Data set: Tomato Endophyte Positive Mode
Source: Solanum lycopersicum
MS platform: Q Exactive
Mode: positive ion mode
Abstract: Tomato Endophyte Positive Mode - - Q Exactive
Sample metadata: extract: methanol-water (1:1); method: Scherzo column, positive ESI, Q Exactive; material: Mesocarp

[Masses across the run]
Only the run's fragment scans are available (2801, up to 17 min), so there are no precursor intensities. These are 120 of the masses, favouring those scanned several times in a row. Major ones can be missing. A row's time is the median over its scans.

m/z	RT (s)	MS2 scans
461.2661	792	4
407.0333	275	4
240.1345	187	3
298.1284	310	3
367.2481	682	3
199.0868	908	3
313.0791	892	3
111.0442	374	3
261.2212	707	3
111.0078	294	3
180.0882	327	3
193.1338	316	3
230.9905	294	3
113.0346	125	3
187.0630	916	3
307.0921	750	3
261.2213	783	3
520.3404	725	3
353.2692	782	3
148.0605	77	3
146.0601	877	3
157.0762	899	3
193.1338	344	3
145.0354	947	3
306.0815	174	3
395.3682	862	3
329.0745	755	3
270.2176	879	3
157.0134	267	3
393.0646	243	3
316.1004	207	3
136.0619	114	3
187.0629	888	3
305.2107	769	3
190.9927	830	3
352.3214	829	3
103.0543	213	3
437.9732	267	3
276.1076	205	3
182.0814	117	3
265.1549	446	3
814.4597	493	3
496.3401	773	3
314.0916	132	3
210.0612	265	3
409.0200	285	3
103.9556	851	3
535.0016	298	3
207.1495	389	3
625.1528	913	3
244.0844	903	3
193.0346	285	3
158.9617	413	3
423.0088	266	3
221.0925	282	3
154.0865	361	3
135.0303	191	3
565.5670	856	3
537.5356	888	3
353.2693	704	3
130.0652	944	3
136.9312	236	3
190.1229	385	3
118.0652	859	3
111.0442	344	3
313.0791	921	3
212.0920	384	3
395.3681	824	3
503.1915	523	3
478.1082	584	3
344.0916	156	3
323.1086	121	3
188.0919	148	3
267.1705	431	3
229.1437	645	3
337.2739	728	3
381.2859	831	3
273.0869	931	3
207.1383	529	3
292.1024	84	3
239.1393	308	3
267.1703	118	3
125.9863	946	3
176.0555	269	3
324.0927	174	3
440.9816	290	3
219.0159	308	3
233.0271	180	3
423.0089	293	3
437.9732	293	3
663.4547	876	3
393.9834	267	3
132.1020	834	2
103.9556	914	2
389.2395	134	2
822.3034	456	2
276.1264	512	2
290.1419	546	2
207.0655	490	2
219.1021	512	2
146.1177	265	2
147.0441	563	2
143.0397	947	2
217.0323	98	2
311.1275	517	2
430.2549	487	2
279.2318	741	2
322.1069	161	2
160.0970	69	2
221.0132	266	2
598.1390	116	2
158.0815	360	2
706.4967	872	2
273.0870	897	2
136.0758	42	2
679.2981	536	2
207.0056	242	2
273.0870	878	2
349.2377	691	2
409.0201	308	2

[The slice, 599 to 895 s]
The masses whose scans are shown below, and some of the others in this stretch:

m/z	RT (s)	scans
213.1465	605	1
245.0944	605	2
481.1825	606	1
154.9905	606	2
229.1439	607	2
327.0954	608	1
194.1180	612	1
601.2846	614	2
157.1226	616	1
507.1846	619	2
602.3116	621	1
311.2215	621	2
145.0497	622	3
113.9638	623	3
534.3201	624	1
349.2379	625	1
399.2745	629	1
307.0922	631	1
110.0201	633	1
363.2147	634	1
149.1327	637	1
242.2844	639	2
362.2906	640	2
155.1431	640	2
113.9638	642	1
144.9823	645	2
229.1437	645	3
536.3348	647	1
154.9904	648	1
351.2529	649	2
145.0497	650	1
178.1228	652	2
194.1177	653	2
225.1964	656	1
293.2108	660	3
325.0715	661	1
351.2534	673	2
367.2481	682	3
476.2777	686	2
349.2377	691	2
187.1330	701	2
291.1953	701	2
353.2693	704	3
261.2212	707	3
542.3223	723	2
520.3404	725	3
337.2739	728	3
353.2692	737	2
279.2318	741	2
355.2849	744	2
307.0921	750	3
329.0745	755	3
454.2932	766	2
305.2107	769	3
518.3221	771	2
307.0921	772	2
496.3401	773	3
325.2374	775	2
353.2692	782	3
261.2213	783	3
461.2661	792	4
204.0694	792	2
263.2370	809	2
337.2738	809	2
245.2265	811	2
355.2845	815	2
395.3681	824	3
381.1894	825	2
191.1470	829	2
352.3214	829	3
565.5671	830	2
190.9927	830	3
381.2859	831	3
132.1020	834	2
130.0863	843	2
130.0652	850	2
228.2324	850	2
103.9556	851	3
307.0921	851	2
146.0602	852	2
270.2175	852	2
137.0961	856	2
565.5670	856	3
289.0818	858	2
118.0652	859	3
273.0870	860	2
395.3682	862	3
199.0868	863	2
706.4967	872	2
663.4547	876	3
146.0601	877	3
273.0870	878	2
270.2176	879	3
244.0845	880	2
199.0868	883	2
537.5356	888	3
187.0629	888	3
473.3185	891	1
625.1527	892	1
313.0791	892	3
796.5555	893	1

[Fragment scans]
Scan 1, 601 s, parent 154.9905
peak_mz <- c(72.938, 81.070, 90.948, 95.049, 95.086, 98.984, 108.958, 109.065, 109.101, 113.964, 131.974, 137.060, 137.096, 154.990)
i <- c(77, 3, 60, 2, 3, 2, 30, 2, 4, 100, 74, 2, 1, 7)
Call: Likely inorganic or metal-containing ion.

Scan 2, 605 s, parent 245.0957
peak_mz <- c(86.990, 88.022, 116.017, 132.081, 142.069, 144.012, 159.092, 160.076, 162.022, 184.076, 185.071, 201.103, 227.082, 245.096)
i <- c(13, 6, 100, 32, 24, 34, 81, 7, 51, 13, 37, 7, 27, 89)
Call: The ion is C10H17N2O3S+. This scan alone may not settle the call.
Assigned peaks: 86.990: C3H3OS+ | 88.022: C3H6NS+ | 116.017: C4H6NOS+ | 132.081: C9H10N+ | 142.069: C7H12NS+ | 144.012: C5H6NO2S+ | 159.092: C10H11N2+ | 160.076: C10H10NO+ | 162.022: C5H8NO3S+ (C5H9N lost) | 245.096: C10H17N2O3S+ (precursor)

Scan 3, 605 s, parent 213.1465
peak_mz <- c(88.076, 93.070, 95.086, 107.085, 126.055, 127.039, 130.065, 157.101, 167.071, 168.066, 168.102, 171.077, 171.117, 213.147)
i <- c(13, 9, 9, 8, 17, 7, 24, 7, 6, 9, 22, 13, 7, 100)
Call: Tentative composition C10H22NaO3+.

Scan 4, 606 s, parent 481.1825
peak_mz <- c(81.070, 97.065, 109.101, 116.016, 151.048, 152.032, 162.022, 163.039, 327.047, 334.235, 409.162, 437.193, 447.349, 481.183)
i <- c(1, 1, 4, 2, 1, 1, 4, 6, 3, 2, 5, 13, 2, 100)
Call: Mass differences fit CO2 to 437.193. Small ions: 109.101 C8H13+, 97.065 C6H9O+, 81.070 C6H9+.

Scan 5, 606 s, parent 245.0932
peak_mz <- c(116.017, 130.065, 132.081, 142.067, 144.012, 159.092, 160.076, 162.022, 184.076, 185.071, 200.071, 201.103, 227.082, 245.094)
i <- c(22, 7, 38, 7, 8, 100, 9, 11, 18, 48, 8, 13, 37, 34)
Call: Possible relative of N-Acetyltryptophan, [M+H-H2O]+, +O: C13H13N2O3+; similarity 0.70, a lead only. Tentative formulas, best first: C13H13N2O3+, score 0.82. Top candidate: [M+H]+ of C13H12N2O3. Assuming C13H13N2O3+: assigned ions: 227.082 C13H11N2O2+, 201.103 C12H13N2O+, 200.071 C12H10NO2+, 185.071 C11H9N2O+, 184.076 C12H10NO+, 160.076 C10H10NO+, 159.092 C10H11N2+, 132.081 C9H10N+, 130.065 C9H8N+. Mass differences fit H2O to 227.082, CO2 to 201.103, C2H4O2 to 185.071, C3H2O3 to 159.092.

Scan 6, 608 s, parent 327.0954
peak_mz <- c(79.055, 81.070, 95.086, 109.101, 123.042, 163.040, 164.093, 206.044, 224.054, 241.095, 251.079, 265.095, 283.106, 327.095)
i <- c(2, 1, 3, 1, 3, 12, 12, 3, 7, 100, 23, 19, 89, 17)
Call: Likely formula C15H16N2O5 ([M+Na]+, ion C15H16N2NaO5+).
Structure candidates for C15H16N2O5 [M+Na]+, most likely first: COC(=O)C(Cc1c[nH]c2ccccc12)NC(=O)CC(=O)O (in silico), p=17% | not listed, p=83%
Assigned peaks: 163.040: C9H7O3+ | 224.054: C8H11NNaO5+ | 241.095: C12H14N2NaO2+ (C3H2O3 lost) | 251.079: C13H12N2NaO2+ (C2H4O3 lost) | 265.095: C14H14N2NaO2+ (CH2O3 lost) | 283.106: C14H16N2NaO3+ (CO2 lost) | 327.095: C15H16N2NaO5+ (precursor)

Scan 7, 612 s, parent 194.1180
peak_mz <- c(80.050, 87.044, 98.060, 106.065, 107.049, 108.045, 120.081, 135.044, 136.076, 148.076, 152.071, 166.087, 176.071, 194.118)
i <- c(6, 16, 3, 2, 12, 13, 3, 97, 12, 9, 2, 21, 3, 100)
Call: Likely formula C11H15NO2 ([M+H]+, ion C11H16NO2+).
Structure candidates, most likely first: isoproterenol, CC(C)NCC(O)c1ccc(O)c(O)c1 as [M+H-H2O]+, p=5% | 2-phenyl-2-(propylamino)acetic acid, CCCNC(C(=O)O)c1ccccc1 as [M+H]+, p=5% | 2-phenyl-2-(propan-2-ylamino)acetic acid, CC(C)NC(C(=O)O)c1ccccc1 as [M+H]+, p=3% | not listed, p=87%
Assigned peaks: 80.050: C5H6N+ | 87.044: C4H7O2+ | 107.049: C7H7O+ (C4H9NO lost) | 108.045: C6H6NO+ (C5H10O lost) | 135.044: C8H7O2+ (C3H9N lost) | 136.076: C8H10NO+ (C3H6O lost) | 148.076: C9H10NO+ (C2H6O lost) | 166.087: C9H12NO2+ (C2H4 lost) | 194.118: C11H16NO2+ (precursor)

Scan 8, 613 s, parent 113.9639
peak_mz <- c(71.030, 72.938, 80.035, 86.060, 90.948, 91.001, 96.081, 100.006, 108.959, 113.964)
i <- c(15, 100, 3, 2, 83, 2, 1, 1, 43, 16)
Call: Reads as iron adduct ion (FeC2H4NO+).

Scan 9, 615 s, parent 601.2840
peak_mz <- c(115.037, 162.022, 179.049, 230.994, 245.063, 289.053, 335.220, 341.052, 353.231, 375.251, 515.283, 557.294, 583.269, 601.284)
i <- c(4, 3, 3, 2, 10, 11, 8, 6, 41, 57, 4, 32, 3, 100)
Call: Tentative composition C27H46NaO13+.
Assigned peaks: 115.037: C3H8NaO3+ | 179.049: C13H7O+ | 245.063: C8H14NaO7+ | 289.053: C9H14NaO9+ | 335.220: C18H32NaO4+ | 353.231: C18H34NaO5+ | 375.251: C21H36NaO4+ | 515.283: C24H44NaO10+ (C3H2O3 lost) | 557.294: C26H46NaO11+ (CO2 lost) | 601.284: C27H46NaO13+ (precursor)

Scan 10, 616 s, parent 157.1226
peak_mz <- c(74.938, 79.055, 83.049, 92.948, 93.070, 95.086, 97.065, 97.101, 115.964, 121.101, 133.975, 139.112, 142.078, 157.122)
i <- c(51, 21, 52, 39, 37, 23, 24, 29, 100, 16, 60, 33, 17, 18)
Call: Likely formula C9H16O2 ([M+H]+, ion C9H17O2+).

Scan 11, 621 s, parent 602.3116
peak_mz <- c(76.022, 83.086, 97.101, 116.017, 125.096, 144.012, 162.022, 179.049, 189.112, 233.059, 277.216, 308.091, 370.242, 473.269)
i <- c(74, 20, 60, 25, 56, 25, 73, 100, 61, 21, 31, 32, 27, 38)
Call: Likely formula C28H47N3O9S ([M+H]+, ion C28H48N3O9S+).
Assigned peaks: 76.022: C2H6NS+ | 83.086: C6H11+ | 97.101: C7H13+ | 116.017: C4H6NOS+ | 125.096: C8H13O+ | 144.012: C5H6NO2S+ | 162.022: C5H8NO3S+ | 189.112: C9H17O4+ | 277.216: C18H29O2+ | 370.242: C20H36NO3S+ | 473.269: C23H41N2O6S+

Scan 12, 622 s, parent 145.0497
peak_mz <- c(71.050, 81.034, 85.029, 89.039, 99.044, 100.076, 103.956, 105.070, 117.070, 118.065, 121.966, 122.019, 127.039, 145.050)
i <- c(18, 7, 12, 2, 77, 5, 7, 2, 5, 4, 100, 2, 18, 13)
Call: The ion is C6H9O4+.
Assigned peaks: 71.050: C4H7O+ (C2H2O3 lost) | 81.034: C5H5O+ (CH2O2 + H2O lost) | 85.029: C4H5O2+ (C2H4O2 lost) | 99.044: C5H7O2+ (CH2O2 lost) | 127.039: C6H7O3+ (H2O lost) | 145.050: C6H9O4+ (precursor)

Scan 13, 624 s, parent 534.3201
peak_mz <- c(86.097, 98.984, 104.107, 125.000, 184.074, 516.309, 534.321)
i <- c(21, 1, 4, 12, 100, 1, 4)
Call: Likely the lipid PC 18:2 (C26H48NO8P, [M+H]+).
Assigned peaks: 86.097: C5H12N+ | 125.000: C2H6O4P+ | 184.074: C5H15NO4P+ | 534.321: C26H49NO8P+ (precursor)

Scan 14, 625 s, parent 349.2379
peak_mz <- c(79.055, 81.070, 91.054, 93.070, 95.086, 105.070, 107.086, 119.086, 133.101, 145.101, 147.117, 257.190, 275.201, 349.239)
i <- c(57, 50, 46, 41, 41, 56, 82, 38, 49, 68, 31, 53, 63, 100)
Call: A weak lead: MG 18:4;O, C21H34O5, [M+H-H2O]+.
Assigned peaks: 79.055: C6H7+ | 81.070: C6H9+ | 91.054: C7H7+ | 93.070: C7H9+ | 95.086: C7H11+ | 105.070: C8H9+ | 107.086: C8H11+ | 119.086: C9H11+ | 133.101: C10H13+ | 145.101: C11H13+ | 147.117: C11H15+ | 257.190: C18H25O+ (C3H8O3 lost) | 275.201: C18H27O2+ (C3H6O2 lost) | 349.239: C21H33O4+ (precursor)

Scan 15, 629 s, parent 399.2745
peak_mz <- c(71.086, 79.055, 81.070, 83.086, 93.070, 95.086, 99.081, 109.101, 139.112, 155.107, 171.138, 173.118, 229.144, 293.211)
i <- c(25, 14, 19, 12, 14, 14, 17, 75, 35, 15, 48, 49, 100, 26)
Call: Likely formula C22H38O6 ([M+H]+, ion C22H39O6+).
Assigned peaks: 71.086: C5H11+ | 79.055: C6H7+ | 81.070: C6H9+ | 83.086: C6H11+ | 93.070: C7H9+ | 95.086: C7H11+ | 99.081: C6H11O+ | 109.101: C8H13+ | 139.112: C9H15O+ | 155.107: C9H15O2+ | 171.138: C10H19O2+ | 173.118: C9H17O3+ | 229.144: C12H21O4+ | 293.211: C18H29O3+

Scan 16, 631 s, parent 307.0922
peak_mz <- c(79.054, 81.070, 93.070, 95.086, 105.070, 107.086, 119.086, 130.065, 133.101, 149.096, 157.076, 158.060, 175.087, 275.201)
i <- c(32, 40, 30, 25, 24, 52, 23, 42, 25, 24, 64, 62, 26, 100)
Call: Small ions: 157.076 C10H9N2+, 149.096 C10H13O+, 130.065 C9H8N+, 119.086 C9H11+, 107.086 C8H11+, 105.070 C8H9+, 95.086 C7H11+, 93.070 C7H9+, 81.070 C6H9+, 79.054 C6H7+. Often a marker: 130.065 (indole methylene); isomers are possible.

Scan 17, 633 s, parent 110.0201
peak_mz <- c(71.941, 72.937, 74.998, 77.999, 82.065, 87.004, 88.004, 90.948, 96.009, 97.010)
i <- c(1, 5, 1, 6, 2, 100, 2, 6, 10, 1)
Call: Likely inorganic or metal-containing ion.

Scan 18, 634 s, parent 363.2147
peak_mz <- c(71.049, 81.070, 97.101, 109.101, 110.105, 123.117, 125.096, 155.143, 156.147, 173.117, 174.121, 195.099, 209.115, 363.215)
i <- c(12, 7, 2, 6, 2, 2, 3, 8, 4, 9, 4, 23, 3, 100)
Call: Tentative composition C19H32NaO5+.
Assigned peaks: 71.049: C4H7O+ | 81.070: C6H9+ | 97.101: C7H13+ | 109.101: C8H13+ | 123.117: C9H15+ | 125.096: C8H13O+ | 155.143: C10H19O+ | 173.117: C9H17O3+ | 195.099: C9H16NaO3+ | 209.115: C10H18NaO3+ | 363.215: C19H32NaO5+ (precursor)

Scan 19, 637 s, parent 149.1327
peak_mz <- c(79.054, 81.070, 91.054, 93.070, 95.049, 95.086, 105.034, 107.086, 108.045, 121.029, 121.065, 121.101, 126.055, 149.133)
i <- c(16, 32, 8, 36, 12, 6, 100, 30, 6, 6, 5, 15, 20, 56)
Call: The ion is C11H17+.

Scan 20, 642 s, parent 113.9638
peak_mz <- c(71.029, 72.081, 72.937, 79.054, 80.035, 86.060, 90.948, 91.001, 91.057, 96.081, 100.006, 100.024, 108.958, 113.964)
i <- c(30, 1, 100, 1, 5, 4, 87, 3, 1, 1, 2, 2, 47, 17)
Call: Reads as iron adduct ion (FeC2H4NO+).

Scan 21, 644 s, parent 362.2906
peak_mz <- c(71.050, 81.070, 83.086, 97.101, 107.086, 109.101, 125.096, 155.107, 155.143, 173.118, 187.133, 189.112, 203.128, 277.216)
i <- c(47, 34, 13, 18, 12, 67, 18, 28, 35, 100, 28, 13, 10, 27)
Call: Likely the lipid FA 19:1;O3 (C19H36O5, [M+NH4]+).
Assigned peaks: 71.050: C4H7O+ | 81.070: C6H9+ | 83.086: C6H11+ | 97.101: C7H13+ | 107.086: C8H11+ | 109.101: C8H13+ | 125.096: C8H13O+ | 155.107: C9H15O2+ | 155.143: C10H19O+ | 173.118: C9H17O3+ | 187.133: C10H19O3+ | 189.112: C9H17O4+ | 203.128: C10H19O4+ | 277.216: C18H29O2+

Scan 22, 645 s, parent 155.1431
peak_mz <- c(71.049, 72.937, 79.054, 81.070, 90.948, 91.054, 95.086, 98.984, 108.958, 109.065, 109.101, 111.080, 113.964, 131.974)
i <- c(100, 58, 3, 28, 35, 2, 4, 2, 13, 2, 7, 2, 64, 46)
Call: Likely formula C10H18O ([M+H]+, ion C10H19O+). Some main peaks are unassigned, so the spectrum may be mixed.

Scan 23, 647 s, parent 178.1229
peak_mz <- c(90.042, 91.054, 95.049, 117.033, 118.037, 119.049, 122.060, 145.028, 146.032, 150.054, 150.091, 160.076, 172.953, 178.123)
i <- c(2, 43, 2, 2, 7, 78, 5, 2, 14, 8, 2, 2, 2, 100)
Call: The ion is C11H16NO+. This scan alone may not settle the call.
Structure candidates for C11H16NO [M]+, most likely first: [(E)-2-(4-hydroxyphenyl)ethenyl]-trimethylazanium, C[N+](C)(C)C=Cc1ccc(O)cc1, p=11% | trimethyl(phenacyl)azanium, C[N+](C)(C)CC(=O)c1ccccc1, p=9% | trimethyl-(4-methylbenzoyl)azanium, Cc1ccc(C(=O)[N+](C)(C)C)cc1, p=5% | (2-formylphenyl)methyl-trimethylazanium, C[N+](C)(C)Cc1ccccc1C=O, p=5% | not listed, p=70%
Assigned peaks: 91.054: C7H7+ (C4H9NO lost) | 119.049: C8H7O+ (C3H9N lost) | 122.060: C7H8NO+ (C4H8 lost) | 178.123: C11H16NO+ (precursor)

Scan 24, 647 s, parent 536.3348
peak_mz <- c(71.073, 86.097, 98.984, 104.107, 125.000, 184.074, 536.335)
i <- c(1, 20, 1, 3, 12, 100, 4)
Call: Likely formula C26H50NO8P ([M+H]+, ion C26H51NO8P+). Likely class: Glycerophospholipids.
Assigned peaks: 86.097: C5H12N+ | 125.000: C2H6O4P+ | 184.074: C5H15NO4P+ | 536.335: C26H51NO8P+ (precursor)

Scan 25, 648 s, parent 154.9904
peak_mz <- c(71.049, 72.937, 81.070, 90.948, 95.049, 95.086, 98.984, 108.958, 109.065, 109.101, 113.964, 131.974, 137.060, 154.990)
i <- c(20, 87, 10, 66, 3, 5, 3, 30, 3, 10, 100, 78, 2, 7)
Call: Likely inorganic or metal-containing ion.

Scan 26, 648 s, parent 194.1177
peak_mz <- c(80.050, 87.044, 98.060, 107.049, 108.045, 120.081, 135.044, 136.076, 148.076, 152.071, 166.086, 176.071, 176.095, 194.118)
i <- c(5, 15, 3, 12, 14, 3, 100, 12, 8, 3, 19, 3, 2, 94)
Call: Likely formula C11H15NO2 ([M+H]+, ion C11H16NO2+).
Structure candidates, most likely first: isoproterenol, CC(C)NCC(O)c1ccc(O)c(O)c1 as [M+H-H2O]+, p=5% | 2-phenyl-2-(propylamino)acetic acid, CCCNC(C(=O)O)c1ccccc1 as [M+H]+, p=5% | 2-phenyl-2-(propan-2-ylamino)acetic acid, CC(C)NC(C(=O)O)c1ccccc1 as [M+H]+, p=3% | not listed, p=87%
Assigned peaks: 80.050: C5H6N+ | 87.044: C4H7O2+ | 107.049: C7H7O+ (C4H9NO lost) | 108.045: C6H6NO+ (C5H10O lost) | 135.044: C8H7O2+ (C3H9N lost) | 136.076: C8H10NO+ (C3H6O lost) | 148.076: C9H10NO+ (C2H6O lost) | 166.086: C9H12NO2+ (C2H4 lost) | 194.118: C11H16NO2+ (precursor)

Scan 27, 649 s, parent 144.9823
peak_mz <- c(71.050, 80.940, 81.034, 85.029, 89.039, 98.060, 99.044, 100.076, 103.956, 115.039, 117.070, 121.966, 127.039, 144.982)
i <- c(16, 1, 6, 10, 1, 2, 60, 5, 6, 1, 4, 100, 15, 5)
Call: Likely inorganic or metal-containing ion. This scan alone may not settle the call.

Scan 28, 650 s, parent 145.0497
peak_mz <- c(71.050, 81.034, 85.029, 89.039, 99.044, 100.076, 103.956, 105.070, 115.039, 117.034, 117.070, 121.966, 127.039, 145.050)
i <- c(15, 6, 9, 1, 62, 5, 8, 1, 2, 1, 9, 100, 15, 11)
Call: The ion is C6H9O4+.

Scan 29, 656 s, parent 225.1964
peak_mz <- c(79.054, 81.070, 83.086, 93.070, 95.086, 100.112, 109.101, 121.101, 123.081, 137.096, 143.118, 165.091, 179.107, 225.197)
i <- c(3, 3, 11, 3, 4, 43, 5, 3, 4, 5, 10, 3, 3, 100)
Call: [M+H]+ of C13H24N2O; best candidate, uncertain: Dicyclohexylurea, O=C(NC1CCCCC1)NC1CCCCC1.
Structure candidates for C13H24N2O [M+H]+, most likely first: Dicyclohexylurea, O=C(NC1CCCCC1)NC1CCCCC1, p=68% | not listed, p=32%
Assigned peaks: 79.054: C6H7+ | 81.070: C6H9+ | 83.086: C6H11+ | 93.070: C7H9+ | 95.086: C7H11+ | 100.112: C6H14N+ | 109.101: C8H13+ | 121.101: C9H13+ | 123.081: C8H11O+ | 137.096: C9H13O+ (C4H12N2 lost) | 143.118: C7H15N2O+ (C6H10 lost) | 225.197: C13H25N2O+ (precursor)

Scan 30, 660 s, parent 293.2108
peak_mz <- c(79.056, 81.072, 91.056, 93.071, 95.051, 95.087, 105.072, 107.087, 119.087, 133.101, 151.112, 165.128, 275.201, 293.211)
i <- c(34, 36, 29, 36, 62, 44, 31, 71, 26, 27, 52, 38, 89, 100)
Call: The ion is C18H29O3+. This scan alone may not settle the call. Some main peaks are unassigned, so the spectrum may be mixed.

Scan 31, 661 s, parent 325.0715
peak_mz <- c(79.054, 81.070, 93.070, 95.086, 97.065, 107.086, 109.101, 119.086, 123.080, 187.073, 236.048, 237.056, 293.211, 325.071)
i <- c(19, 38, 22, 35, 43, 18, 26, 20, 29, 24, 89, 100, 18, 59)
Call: Tentative formulas, best first: C18H13O6+, score 0.79. Top candidate: [M+H]+ of C18H12O6. Assuming C18H13O6+: fragments: 237.056 C15H9O3+, 79.054 C6H7+.

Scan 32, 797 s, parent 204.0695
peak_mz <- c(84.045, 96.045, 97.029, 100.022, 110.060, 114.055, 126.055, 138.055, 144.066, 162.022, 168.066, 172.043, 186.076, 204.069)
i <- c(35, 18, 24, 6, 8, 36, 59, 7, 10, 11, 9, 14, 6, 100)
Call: Likely formula C8H13NO3S ([M+H]+, ion C8H14NO3S+).
Assigned peaks: 84.045: C4H6NO+ | 96.045: C5H6NO+ | 97.029: C5H5O2+ | 100.022: C4H6NS+ | 110.060: C6H8NO+ (C2H6O2S lost) | 114.055: C5H8NO2+ (C3H6OS lost) | 126.055: C6H8NO2+ (C2H6OS lost) | 138.055: C7H8NO2+ | 144.066: C6H10NO3+ (C2H4S lost) | 162.022: C5H8NO3S+ (C3H6 lost) | 168.066: C8H10NO3+ | 172.043: C7H10NO2S+ (CH4O lost) | 204.069: C8H14NO3S+ (precursor)

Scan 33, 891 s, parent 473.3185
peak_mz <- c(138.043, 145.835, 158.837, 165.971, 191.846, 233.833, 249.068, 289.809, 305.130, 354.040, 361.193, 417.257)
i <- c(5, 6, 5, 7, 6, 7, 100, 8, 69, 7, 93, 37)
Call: Likely formula C29H45O3P ([M+H]+, ion C29H46O3P+).
Structure candidates for C29H45O3P [M+H]+, most likely first: CC(C)(C)c1ccc(OP(C)(=O)Oc2ccc(C(C)(C)C)cc2C(C)(C)C)c(C(C)(C)C)c1, p=25% | bis(2,4-ditert-butylphenyl) methyl phosphite, COP(Oc1ccc(C(C)(C)C)cc1C(C)(C)C)Oc1ccc(C(C)(C)C)cc1C(C)(C)C, p=14% | Cc1cc(C(C)(C)C)c(OP(O)Oc2ccc(C(C)(C)C)cc2C(C)(C)C)c(C(C)(C)C)c1, p=11% | not listed, p=50%
Assigned peaks: 249.068: C13H14O3P+ | 305.130: C17H22O3P+ | 361.193: C21H30O3P+ | 417.257: C25H38O3P+ (C4H8 lost)

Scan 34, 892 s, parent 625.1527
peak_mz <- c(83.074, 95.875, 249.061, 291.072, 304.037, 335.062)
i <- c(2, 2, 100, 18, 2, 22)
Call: Tentative composition C29H30NaO14+. This scan alone may not settle the call.
Assigned peaks: 249.061: C9H13O8+ | 291.072: C11H15O9+ | 335.062: C12H15O11+

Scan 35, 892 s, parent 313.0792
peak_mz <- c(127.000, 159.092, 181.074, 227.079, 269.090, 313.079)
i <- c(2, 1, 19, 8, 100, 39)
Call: Likely Malonyltryptophan, O=C(O)CC(=O)NC(Cc1c[nH]c2ccccc12)C(=O)O or a close isomer (C14H14N2O5, [M+Na]+).
Structure candidates for C14H14N2O5 [M+Na]+, most likely first: Malonyltryptophan, O=C(O)CC(=O)NC(Cc1c[nH]c2ccccc12)C(=O)O, p=47% | not listed, p=53%
Assigned peaks: 181.074: C10H10N2Na+ | 227.079: C11H12N2NaO2+ (C3H2O3 lost) | 269.090: C13H14N2NaO3+ (CO2 lost) | 313.079: C14H14N2NaO5+ (precursor)

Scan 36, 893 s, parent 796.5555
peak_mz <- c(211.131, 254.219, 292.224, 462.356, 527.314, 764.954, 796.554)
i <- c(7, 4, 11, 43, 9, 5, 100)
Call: [M+Na]+ of C42H79NO11; a weak lead is Rhizoleucinoside, CCCCCCCC(CC(=O)NC(CO)CC(C)C)OC(=O)CC(CCCCCCC)OC(=O)CC(CCCCCCC)OC1OC(C)C(O)C(O)C1O or something close to it.
Assigned peaks: 211.131: C10H20NaO3+ | 292.224: C16H31NNaO2+ | 796.554: C42H79NNaO11+ (precursor)

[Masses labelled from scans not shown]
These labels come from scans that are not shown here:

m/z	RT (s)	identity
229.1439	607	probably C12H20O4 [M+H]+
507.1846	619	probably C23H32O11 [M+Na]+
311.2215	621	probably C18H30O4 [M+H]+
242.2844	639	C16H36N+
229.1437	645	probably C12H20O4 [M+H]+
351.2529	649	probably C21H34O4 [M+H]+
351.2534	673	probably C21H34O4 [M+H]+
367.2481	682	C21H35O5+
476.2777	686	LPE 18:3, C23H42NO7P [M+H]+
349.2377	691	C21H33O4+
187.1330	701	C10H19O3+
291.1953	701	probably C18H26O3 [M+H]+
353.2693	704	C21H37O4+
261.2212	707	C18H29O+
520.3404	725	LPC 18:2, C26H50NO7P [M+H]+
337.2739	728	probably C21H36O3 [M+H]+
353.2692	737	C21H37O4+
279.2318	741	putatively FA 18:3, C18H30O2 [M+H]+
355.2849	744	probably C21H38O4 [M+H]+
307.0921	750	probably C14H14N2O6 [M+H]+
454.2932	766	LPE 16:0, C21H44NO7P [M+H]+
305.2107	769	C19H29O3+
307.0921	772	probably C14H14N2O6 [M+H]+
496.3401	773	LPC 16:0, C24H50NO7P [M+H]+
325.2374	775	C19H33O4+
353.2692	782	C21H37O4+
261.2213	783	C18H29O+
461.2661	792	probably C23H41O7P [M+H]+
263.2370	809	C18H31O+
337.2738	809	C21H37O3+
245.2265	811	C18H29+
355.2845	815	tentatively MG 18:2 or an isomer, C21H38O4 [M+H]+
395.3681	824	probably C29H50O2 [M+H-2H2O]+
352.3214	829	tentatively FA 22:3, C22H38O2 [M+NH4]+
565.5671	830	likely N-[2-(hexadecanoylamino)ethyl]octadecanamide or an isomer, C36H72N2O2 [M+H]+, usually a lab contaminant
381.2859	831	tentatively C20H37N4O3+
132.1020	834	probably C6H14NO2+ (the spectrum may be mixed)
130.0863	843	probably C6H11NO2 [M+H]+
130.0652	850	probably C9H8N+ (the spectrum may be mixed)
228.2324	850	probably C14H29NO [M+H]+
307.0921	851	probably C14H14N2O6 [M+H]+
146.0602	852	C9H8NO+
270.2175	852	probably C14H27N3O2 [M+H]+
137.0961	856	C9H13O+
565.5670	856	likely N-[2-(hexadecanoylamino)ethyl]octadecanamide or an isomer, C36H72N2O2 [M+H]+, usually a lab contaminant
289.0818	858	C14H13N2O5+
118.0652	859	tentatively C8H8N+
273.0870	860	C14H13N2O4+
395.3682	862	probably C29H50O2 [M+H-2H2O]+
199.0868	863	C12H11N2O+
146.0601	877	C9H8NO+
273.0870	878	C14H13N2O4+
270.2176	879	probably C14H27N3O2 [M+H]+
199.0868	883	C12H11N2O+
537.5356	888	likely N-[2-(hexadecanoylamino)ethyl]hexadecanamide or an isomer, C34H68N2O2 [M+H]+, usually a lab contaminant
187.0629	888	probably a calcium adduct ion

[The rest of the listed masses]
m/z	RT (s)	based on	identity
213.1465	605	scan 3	tentatively C10H22NaO3+
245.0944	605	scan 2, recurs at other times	probably C10H17N2O3S+ (perhaps background, or a peak's tail)
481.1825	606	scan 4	unknown
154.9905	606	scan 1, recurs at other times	probably an inorganic or metal-containing ion (perhaps background, or a peak's tail)
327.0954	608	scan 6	probably C15H16N2O5 [M+Na]+
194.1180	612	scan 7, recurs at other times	probably C11H15NO2 [M+H]+ (perhaps background, or a peak's tail)
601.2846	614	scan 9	tentatively C27H46NaO13+
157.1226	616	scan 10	probably C9H16O2 [M+H]+
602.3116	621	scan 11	probably C28H47N3O9S [M+H]+
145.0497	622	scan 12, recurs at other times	C6H9O4+ (perhaps background, or a peak's tail)
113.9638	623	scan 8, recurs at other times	probably an iron adduct ion (perhaps background, or a peak's tail)
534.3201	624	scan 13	likely PC 18:2, C26H48NO8P [M+H]+
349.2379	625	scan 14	tentatively MG 18:4;O, C21H34O5 [M+H-H2O]+
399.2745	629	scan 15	probably C22H38O6 [M+H]+
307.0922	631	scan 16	unknown
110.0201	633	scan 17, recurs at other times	probably an inorganic or metal-containing ion (perhaps background, or a peak's tail)
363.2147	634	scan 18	tentatively C19H32NaO5+
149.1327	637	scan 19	probably C11H17+
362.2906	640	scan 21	likely FA 19:1;O3, C19H36O5 [M+NH4]+
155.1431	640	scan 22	probably C10H18O [M+H]+ (the spectrum may be mixed)
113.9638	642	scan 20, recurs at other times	probably an iron adduct ion (perhaps background, or a peak's tail)
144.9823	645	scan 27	probably an inorganic or metal-containing ion
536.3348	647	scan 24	probably C26H50NO8P [M+H]+
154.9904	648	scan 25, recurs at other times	probably an inorganic or metal-containing ion (perhaps background, or a peak's tail)
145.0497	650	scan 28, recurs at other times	probably C6H9O4+ (perhaps background, or a peak's tail)
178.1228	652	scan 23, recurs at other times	probably C11H16NO+ (perhaps background, or a peak's tail)
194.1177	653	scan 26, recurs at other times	probably C11H15NO2 [M+H]+ (perhaps background, or a peak's tail)
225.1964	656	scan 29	tentatively Dicyclohexylurea, C13H24N2O [M+H]+, usually a lab contaminant
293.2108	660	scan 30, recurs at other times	probably C18H29O3+ (the spectrum may be mixed) (perhaps background, or a peak's tail)
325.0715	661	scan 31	unknown
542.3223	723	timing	probably [M+Na]+ of the molecule that gives 520.3404 (LPC 18:2)
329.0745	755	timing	probably [M+Na]+ of the molecule that gives 307.0921 (C14H14N2O6)
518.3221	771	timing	probably [M+Na]+ of the molecule that gives 496.3401 (LPC 16:0)
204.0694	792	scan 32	probably C8H13NO3S [M+H]+
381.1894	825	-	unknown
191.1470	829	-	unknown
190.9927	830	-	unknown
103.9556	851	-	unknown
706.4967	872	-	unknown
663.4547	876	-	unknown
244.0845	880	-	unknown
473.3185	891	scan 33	probably C29H45O3P [M+H]+
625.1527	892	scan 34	tentatively C29H30NaO14+
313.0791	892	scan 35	likely Malonyltryptophan or an isomer, C14H14N2O5 [M+Na]+
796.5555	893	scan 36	tentatively Rhizoleucinoside or an isomer, C42H79NO11 [M+Na]+

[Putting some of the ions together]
- At 725 s, 2 masses probably come from one molecule, LPC 18:2 (C26H50NO7P): 520.3404 [M+H]+ and 542.3223 [M+Na]+.
- At 750 s, 2 masses probably come from one molecule, C14H14N2O6: 307.0921 [M+H]+ and 329.0745 [M+Na]+.
- At 773 s, 2 masses probably come from one molecule, LPC 16:0 (C24H50NO7P): 496.3401 [M+H]+ and 518.3221 [M+Na]+.